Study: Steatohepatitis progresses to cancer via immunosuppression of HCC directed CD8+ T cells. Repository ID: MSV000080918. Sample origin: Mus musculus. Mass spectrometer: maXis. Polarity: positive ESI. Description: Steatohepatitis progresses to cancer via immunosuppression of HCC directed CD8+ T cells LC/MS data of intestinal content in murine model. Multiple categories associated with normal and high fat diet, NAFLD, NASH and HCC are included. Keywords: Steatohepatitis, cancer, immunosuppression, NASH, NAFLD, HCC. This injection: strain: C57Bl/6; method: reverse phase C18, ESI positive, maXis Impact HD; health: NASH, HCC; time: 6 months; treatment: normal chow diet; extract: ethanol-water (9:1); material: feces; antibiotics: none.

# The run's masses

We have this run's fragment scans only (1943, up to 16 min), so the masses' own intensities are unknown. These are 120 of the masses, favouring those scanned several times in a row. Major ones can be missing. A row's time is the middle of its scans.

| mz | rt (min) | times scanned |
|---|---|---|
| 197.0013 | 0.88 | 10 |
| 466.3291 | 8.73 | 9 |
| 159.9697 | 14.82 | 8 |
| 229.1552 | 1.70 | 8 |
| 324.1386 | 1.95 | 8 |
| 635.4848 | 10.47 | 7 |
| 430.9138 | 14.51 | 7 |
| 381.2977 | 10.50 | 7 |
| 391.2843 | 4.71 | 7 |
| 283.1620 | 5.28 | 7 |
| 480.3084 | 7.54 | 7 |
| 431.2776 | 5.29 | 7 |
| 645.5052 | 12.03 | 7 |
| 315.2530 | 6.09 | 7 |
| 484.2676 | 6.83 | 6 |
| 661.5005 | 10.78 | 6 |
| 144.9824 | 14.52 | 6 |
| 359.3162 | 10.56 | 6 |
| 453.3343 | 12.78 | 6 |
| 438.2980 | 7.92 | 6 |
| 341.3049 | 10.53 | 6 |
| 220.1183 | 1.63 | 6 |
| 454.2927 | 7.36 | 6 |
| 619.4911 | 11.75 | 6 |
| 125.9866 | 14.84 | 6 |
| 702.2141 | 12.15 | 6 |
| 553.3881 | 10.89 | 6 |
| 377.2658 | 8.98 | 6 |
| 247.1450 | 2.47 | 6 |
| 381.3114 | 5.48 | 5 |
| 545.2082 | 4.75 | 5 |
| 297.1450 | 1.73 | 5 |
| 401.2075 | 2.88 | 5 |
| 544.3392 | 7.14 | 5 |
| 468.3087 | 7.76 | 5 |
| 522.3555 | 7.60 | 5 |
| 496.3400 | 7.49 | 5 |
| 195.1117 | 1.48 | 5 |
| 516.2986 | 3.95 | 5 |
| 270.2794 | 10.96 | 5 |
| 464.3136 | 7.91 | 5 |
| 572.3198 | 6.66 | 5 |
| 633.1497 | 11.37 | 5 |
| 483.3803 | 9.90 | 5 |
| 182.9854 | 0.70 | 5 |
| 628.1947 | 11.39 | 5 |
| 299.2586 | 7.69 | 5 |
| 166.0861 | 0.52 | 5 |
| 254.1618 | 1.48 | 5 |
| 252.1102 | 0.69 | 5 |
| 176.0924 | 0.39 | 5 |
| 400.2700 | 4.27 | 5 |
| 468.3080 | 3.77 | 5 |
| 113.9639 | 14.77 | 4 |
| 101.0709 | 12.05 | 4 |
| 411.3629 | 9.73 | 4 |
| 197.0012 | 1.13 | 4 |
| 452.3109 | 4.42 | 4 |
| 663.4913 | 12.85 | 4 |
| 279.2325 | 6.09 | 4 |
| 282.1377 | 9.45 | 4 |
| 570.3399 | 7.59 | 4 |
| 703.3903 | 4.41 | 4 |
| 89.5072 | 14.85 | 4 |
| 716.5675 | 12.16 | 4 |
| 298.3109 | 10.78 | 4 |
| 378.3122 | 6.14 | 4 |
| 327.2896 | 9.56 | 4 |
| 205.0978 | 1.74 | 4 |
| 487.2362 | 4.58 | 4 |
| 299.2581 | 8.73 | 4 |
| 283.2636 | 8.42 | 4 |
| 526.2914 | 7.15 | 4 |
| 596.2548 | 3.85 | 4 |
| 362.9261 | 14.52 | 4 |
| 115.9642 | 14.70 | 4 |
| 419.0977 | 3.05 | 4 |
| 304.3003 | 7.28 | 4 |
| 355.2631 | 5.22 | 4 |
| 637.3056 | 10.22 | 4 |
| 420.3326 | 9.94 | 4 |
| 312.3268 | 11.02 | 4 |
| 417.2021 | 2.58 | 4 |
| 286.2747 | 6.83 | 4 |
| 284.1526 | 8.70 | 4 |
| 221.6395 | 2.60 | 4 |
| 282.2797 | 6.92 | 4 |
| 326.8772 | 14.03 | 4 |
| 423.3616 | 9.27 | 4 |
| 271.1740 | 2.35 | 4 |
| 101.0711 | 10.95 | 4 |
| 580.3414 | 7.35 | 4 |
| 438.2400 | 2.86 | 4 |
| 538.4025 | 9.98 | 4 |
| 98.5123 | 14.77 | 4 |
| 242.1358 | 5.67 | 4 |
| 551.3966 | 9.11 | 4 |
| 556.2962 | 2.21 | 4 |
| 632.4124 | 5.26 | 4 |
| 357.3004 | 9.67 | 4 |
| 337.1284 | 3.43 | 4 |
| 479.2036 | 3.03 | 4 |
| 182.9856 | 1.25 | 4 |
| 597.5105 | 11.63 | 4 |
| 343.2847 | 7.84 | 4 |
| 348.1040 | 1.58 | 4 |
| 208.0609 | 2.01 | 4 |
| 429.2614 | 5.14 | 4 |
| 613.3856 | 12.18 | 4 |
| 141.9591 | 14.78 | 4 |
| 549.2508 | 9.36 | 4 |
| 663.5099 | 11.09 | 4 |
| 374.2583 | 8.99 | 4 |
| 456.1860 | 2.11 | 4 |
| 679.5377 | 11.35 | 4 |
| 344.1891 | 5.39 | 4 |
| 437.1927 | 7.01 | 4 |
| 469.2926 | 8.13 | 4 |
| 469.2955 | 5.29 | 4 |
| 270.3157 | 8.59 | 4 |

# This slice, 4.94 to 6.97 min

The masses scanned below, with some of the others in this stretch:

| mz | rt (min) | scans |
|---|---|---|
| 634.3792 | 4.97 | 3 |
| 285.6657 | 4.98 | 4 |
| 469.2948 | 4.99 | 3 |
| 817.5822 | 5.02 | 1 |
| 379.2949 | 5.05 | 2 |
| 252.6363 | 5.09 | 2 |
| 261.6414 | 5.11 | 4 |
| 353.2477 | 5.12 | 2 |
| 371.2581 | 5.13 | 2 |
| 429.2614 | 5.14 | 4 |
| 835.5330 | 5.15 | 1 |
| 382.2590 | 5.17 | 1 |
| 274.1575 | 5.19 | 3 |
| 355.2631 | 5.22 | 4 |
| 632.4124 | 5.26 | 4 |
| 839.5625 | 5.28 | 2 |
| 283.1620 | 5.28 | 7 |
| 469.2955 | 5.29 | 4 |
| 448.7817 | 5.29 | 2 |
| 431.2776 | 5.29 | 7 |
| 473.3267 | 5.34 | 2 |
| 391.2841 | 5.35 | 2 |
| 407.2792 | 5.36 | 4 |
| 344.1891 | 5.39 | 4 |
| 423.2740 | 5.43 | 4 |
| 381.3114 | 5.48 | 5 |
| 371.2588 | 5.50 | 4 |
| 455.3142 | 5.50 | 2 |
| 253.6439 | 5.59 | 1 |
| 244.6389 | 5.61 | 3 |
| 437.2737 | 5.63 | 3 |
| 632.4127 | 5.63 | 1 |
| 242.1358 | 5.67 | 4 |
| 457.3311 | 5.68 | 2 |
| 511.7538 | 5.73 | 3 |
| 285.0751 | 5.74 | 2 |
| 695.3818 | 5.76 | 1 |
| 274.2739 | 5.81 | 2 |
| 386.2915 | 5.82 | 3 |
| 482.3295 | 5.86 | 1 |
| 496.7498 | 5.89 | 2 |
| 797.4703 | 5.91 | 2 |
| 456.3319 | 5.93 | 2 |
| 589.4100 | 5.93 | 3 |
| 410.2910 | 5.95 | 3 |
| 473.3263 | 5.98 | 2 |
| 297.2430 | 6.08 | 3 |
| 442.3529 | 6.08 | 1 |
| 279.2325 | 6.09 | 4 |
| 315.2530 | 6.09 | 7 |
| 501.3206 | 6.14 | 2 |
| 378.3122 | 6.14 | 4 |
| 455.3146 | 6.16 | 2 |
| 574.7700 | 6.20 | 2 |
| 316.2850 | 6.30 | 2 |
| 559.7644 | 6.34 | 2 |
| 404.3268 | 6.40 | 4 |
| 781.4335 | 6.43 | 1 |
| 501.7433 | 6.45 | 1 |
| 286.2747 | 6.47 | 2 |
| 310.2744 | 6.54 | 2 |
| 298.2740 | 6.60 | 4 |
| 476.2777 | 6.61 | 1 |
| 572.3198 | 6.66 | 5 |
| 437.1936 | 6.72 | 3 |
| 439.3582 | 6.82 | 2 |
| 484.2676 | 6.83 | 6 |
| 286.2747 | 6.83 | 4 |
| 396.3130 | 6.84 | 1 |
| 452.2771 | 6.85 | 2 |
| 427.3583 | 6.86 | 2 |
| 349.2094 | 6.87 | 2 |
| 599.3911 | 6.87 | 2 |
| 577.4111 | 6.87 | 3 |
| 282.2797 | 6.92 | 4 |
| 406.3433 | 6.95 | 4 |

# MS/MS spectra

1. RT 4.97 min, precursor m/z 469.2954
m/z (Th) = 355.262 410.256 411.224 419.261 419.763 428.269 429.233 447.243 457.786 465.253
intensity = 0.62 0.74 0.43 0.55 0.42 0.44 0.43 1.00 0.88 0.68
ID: Best ion formula, uncertain: C29H41O5+. Another ion of the same compound would help confirm this. Much of the strong signal is not assigned to this ion.

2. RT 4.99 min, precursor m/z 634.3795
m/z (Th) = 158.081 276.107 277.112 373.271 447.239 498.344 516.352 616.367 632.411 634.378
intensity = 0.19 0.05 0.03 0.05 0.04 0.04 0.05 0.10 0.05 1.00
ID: Candidate ion formulas, none certain: C38H52NO7+, score 0.27. Precursor loses H2O to 616.367.

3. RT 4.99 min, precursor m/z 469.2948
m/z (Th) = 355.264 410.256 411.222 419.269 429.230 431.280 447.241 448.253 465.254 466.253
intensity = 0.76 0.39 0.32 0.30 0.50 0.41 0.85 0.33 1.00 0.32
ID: Best ion formula, uncertain: C29H41O5+. Another ion of the same compound would help confirm this. Much of the strong signal is not assigned to this ion.

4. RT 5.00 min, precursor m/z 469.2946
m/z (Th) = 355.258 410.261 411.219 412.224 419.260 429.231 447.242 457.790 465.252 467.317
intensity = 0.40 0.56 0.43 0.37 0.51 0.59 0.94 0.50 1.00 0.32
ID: Best ion formula, uncertain: C29H41O5+. Another ion of the same compound would help confirm this. Much of the strong signal is not assigned to this ion.

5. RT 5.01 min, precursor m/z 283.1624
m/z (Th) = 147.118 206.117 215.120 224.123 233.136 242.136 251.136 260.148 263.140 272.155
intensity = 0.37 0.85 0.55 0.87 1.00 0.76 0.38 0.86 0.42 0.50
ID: Best ion formula, uncertain: C12H24N2NaO4+. A better scan would help confirm this. Much of the strong signal is not assigned to this ion.

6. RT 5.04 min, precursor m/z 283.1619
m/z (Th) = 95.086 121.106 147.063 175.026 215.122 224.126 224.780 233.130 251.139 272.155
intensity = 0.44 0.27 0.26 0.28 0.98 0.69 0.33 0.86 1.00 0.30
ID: Best ion formula, uncertain: C12H24N2NaO4+. A better scan would help confirm this. Much of the strong signal is not assigned to this ion.

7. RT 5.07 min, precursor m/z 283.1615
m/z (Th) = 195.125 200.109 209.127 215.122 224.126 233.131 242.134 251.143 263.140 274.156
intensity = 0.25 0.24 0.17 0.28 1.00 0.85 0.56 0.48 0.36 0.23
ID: Best ion formula, uncertain: C12H24N2NaO4+. A better scan would help confirm this. Much of the strong signal is not assigned to this ion.

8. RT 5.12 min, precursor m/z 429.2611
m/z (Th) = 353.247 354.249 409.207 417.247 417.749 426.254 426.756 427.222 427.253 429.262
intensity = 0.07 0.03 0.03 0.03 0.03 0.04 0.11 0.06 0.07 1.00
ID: Best ion formula, uncertain: C24H38NaO5+.

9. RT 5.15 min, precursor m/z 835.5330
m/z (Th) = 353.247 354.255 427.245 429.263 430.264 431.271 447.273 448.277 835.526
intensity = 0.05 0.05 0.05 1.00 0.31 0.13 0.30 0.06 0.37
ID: Composition C48H76NaO10+; not identified further.

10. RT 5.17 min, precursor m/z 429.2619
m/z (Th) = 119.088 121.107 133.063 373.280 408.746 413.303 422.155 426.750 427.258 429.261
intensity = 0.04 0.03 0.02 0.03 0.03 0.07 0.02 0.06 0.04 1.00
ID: Not annotated.

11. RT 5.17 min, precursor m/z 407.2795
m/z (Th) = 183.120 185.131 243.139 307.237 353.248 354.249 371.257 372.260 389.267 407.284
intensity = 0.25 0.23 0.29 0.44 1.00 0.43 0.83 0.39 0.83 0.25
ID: Precursor loses H2O to 389.267, 2 H2O to 371.257, 3 H2O to 353.248.

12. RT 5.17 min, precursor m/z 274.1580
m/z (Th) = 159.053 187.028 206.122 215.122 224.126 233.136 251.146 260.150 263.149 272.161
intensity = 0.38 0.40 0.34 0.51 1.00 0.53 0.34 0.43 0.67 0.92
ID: No confident match or formula.

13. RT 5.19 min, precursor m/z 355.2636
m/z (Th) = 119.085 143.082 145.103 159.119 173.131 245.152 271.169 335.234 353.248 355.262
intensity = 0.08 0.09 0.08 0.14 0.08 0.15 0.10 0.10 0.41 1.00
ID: Composition C24H35O2+; not identified further. May be an in-source fragment.

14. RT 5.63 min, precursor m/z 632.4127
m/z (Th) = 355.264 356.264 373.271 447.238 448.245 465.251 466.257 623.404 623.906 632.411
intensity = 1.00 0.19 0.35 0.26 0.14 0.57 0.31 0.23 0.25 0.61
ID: Precursor ion composition C36H51FN7O2+; no structure assigned.
Annotated peaks: 448.245: C24H30N7O2+ | 466.257: C26H33FN5O2+ | 632.411: C36H51FN7O2+ (precursor)

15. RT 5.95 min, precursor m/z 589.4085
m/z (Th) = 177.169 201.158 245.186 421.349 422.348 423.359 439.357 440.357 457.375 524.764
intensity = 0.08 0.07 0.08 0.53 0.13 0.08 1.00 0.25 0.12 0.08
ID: Composition C35H57O7+; not identified further.
Annotated peaks: 423.359: C30H47O+ | 439.357: C30H47O2+

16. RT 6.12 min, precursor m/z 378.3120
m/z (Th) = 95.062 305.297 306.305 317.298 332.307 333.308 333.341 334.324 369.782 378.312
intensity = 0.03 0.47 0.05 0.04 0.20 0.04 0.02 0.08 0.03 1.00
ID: Ion C22H40N3O2+, likely [M+H]+ of C22H39N3O2; structure open. Likely class: Carboxylic acids and derivatives.
Annotated peaks: 305.297: C20H37N2+ (loss of C2H3NO2) | 317.298: C21H37N2+ (loss of CH3NO2) | 332.307: C21H38N3+ (loss of CH2O2) | 334.324: C21H40N3+ (loss of CO2) | 378.312: C22H40N3O2+ (precursor)
Candidates for C22H39N3O2 [M+H]+, with the chance of each: 0.19 CCCCCCCCCCCCCCCC1NC(C(=O)O)Cc2[nH]cnc21 (in silico) | 0.81 other

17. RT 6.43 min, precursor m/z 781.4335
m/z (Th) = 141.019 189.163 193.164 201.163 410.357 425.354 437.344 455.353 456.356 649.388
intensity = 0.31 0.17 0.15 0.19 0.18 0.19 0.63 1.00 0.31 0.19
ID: Best ion formula, uncertain: C41H65O14+.
Annotated peaks: 141.019: C6H5O4+ | 189.163: C14H21+ | 201.163: C15H21+ | 455.353: C30H47O3+ | 649.388: C36H57O10+

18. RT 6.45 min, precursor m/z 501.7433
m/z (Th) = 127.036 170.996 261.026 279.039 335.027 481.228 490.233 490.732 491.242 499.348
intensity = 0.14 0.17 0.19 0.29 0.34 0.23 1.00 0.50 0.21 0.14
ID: Not annotated.

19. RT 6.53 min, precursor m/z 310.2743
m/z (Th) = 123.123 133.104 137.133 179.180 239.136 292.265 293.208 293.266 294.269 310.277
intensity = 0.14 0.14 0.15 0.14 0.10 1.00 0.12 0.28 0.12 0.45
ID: Composition C19H36NO2+; not identified further.
Annotated peaks: 137.133: C10H17+ | 179.180: C13H23+ | 292.265: C19H34NO+ (loss of H2O) | 310.277: C19H36NO2+ (precursor)

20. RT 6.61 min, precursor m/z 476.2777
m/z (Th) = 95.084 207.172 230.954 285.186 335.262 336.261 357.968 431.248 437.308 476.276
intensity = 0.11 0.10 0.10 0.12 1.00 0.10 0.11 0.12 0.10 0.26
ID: Level 3: LPE 18:3 | C23H42NO7P | [M+H]+. Double-bond position and branching are not determined.
Annotated peaks: 95.084: C7H11+ | 207.172: C14H23O+ | 476.276: C23H43NO7P+ (precursor)

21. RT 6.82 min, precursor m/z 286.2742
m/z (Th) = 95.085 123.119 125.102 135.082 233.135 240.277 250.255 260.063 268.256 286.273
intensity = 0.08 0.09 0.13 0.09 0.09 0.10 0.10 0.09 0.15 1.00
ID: Composition C17H36NO2+; not identified further. A better scan would help confirm this.

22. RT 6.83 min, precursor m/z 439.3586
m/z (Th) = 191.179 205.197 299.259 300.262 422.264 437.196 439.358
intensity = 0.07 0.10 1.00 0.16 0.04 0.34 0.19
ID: Composition C30H47O2+; not identified further. A better scan would help confirm this. Much of the strong signal is not assigned to this ion.

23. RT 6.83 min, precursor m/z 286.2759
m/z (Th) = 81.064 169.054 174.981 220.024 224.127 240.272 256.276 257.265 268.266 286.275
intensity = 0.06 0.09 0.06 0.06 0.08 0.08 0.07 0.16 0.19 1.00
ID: Composition C17H36NO2+; not identified further. A better scan would help confirm this.

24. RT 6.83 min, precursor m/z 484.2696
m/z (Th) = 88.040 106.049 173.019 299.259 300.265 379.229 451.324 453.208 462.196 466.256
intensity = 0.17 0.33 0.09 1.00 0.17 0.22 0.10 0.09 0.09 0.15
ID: A weak lead: LPS 15:0, C21H42NO9P, [M+H]+.
Annotated peaks: 88.040: C3H6NO2+ | 106.049: C3H8NO3+ | 173.019: C3H10O6P+ | 299.259: C18H35O3+ | 466.256: C21H41NO8P+ (loss of H2O)

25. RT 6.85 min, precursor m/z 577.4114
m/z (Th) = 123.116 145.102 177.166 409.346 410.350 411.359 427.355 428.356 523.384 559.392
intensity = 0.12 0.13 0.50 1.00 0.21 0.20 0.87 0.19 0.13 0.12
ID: Best ion formula, uncertain: C34H57O7+.
Annotated peaks: 123.116: C9H15+ | 145.102: C11H13+ | 409.346: C29H45O+ | 411.359: C29H47O+ | 427.355: C29H47O2+

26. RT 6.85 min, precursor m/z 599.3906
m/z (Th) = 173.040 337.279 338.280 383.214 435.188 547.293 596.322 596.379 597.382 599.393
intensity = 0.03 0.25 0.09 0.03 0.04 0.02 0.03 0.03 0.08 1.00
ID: Best ion formula, uncertain: C34H56NaO7+. Another ion of the same compound would help confirm this.

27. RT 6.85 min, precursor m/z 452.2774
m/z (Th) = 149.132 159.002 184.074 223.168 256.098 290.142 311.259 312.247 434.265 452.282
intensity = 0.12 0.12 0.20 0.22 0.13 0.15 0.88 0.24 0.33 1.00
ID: Best ion formula, uncertain: C21H43NO7P+. Likely class: Glycerophospholipids.
Annotated peaks: 149.132: C11H17+ | 223.168: C14H23O2+ | 311.259: C19H35O3+ | 434.265: C21H41NO6P+ (loss of H2O) | 452.282: C21H43NO7P+ (precursor)

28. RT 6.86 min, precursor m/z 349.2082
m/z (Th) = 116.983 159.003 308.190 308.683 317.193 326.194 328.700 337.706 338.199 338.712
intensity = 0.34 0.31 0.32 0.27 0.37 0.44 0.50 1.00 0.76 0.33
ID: No annotation.

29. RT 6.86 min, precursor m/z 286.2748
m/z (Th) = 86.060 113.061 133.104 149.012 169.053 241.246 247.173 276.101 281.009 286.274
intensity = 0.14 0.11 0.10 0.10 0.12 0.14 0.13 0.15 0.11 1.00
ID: Composition C17H36NO2+; not identified further. A better scan would help confirm this.

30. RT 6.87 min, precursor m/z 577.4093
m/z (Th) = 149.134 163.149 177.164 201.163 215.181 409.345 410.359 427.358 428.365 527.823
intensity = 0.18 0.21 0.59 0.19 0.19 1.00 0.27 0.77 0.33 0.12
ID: Composition C34H57O7+; not identified further.
Annotated peaks: 163.149: C12H19+ | 177.164: C13H21+ | 201.163: C15H21+ | 215.181: C16H23+ | 409.345: C29H45O+ | 427.358: C29H47O2+

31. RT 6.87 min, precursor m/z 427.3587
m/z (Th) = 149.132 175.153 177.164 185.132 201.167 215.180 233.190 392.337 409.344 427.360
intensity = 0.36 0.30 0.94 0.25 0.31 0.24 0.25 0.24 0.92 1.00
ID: Composition C29H47O2+; not identified further.

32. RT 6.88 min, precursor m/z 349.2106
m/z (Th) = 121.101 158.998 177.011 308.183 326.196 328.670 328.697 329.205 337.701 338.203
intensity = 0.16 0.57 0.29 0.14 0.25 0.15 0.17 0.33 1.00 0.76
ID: Precursor loses HF to 329.205.

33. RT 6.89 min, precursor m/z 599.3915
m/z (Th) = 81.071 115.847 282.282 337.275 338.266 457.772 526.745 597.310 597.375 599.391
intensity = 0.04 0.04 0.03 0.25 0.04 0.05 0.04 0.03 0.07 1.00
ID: Best ion formula, uncertain: C34H56NaO7+. Another ion of the same compound would help confirm this.

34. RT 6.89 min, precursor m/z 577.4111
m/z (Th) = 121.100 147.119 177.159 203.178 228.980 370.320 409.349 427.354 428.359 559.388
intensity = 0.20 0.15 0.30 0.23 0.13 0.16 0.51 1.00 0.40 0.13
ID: Best ion formula, uncertain: C34H57O7+.
Annotated peaks: 121.100: C9H13+ | 203.178: C15H23+ | 409.349: C29H45O+ | 427.354: C29H47O2+

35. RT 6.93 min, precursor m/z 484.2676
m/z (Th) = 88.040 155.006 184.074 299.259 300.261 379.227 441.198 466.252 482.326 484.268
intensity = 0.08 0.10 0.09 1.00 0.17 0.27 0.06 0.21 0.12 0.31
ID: A weak lead: LPS 15:0, C21H42NO9P, [M+H]+.
Annotated peaks: 88.040: C3H6NO2+ | 299.259: C18H35O3+ | 379.227: C18H36O6P+ | 466.252: C21H41NO8P+ (loss of H2O) | 484.268: C21H43NO9P+ (precursor)

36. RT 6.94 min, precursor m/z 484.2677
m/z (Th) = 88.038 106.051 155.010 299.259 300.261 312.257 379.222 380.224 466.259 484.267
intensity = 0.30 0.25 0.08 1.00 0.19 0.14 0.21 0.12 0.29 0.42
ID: A weak lead: LPS 15:0, C21H42NO9P, [M+H]+.
Annotated peaks: 88.038: C3H6NO2+ | 106.051: C3H8NO3+ | 155.010: C3H8O5P+ | 299.259: C18H35O3+ | 379.222: C18H36O6P+ | 466.259: C21H41NO8P+ (loss of H2O) | 484.267: C21H43NO9P+ (precursor)

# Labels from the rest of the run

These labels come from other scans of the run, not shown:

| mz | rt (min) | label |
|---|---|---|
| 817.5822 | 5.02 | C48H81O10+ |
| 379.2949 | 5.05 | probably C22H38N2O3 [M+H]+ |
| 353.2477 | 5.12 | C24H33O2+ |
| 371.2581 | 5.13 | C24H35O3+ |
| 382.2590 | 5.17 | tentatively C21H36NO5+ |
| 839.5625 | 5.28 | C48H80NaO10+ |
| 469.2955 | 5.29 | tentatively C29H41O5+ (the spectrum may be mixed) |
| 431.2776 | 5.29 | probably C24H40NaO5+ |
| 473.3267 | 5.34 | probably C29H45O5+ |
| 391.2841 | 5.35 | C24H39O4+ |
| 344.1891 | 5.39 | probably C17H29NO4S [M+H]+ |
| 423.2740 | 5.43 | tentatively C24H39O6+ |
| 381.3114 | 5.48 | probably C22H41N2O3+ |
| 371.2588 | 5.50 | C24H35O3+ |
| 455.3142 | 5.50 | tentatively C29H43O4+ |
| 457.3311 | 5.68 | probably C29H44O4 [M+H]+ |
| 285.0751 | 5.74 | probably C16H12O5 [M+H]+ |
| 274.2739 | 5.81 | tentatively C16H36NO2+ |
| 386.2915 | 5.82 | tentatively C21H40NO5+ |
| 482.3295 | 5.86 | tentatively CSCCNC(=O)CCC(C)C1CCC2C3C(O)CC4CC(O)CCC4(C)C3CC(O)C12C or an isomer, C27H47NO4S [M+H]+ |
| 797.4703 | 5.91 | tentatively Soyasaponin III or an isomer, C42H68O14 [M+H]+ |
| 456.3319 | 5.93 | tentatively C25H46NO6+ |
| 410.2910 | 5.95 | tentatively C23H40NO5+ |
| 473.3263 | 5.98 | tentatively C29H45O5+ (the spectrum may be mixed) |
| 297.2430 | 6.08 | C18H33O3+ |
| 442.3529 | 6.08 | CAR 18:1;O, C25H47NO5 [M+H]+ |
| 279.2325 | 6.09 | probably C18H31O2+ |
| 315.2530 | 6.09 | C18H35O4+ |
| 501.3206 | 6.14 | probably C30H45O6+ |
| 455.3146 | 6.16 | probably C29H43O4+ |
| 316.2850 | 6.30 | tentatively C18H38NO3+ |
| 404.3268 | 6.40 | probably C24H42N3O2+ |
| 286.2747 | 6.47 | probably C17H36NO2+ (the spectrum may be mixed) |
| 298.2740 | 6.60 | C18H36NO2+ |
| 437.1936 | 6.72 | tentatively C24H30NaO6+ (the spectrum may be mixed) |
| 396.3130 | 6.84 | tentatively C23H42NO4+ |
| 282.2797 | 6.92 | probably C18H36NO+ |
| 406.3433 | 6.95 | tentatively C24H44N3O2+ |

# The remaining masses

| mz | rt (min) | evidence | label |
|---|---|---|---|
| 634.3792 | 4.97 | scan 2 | not assigned |
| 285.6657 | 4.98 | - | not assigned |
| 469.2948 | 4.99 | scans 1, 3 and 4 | tentatively C29H41O5+ (the spectrum may be mixed) |
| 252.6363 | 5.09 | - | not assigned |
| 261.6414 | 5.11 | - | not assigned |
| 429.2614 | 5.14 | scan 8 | tentatively C24H38NaO5+ |
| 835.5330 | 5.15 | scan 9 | C48H76NaO10+ |
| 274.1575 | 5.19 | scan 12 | not assigned |
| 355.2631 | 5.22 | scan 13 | probably C24H35O2+ |
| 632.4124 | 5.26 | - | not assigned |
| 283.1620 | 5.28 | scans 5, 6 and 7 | tentatively C12H24N2NaO4+ (the spectrum may be mixed) |
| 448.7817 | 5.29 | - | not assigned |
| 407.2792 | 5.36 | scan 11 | not assigned |
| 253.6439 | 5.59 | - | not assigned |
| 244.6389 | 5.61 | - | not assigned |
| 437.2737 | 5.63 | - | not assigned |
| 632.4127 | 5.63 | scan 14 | C36H51FN7O2+ |
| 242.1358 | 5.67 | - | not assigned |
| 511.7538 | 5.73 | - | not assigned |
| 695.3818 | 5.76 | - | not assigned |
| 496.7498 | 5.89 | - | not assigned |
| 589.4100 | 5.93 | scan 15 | C35H57O7+ |
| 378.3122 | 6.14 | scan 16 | probably C22H39N3O2 [M+H]+ |
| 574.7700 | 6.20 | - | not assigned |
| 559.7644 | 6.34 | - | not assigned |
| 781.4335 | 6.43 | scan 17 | tentatively C41H65O14+ |
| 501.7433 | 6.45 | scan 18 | not assigned |
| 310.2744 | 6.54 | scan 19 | C19H36NO2+ |
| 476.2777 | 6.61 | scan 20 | LPE 18:3, C23H42NO7P [M+H]+ |
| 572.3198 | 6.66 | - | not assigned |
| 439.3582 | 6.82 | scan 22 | probably C30H47O2+ (the spectrum may be mixed) |
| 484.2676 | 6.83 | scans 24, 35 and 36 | tentatively LPS 15:0, C21H42NO9P [M+H]+ |
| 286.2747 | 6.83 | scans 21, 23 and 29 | probably C17H36NO2+ |
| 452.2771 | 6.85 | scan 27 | tentatively C21H43NO7P+ |
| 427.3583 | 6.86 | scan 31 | probably C29H47O2+ |
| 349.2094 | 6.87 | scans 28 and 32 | not assigned |
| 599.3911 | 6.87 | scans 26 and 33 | tentatively C34H56NaO7+ |
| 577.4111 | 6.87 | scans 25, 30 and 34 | tentatively C34H57O7+ |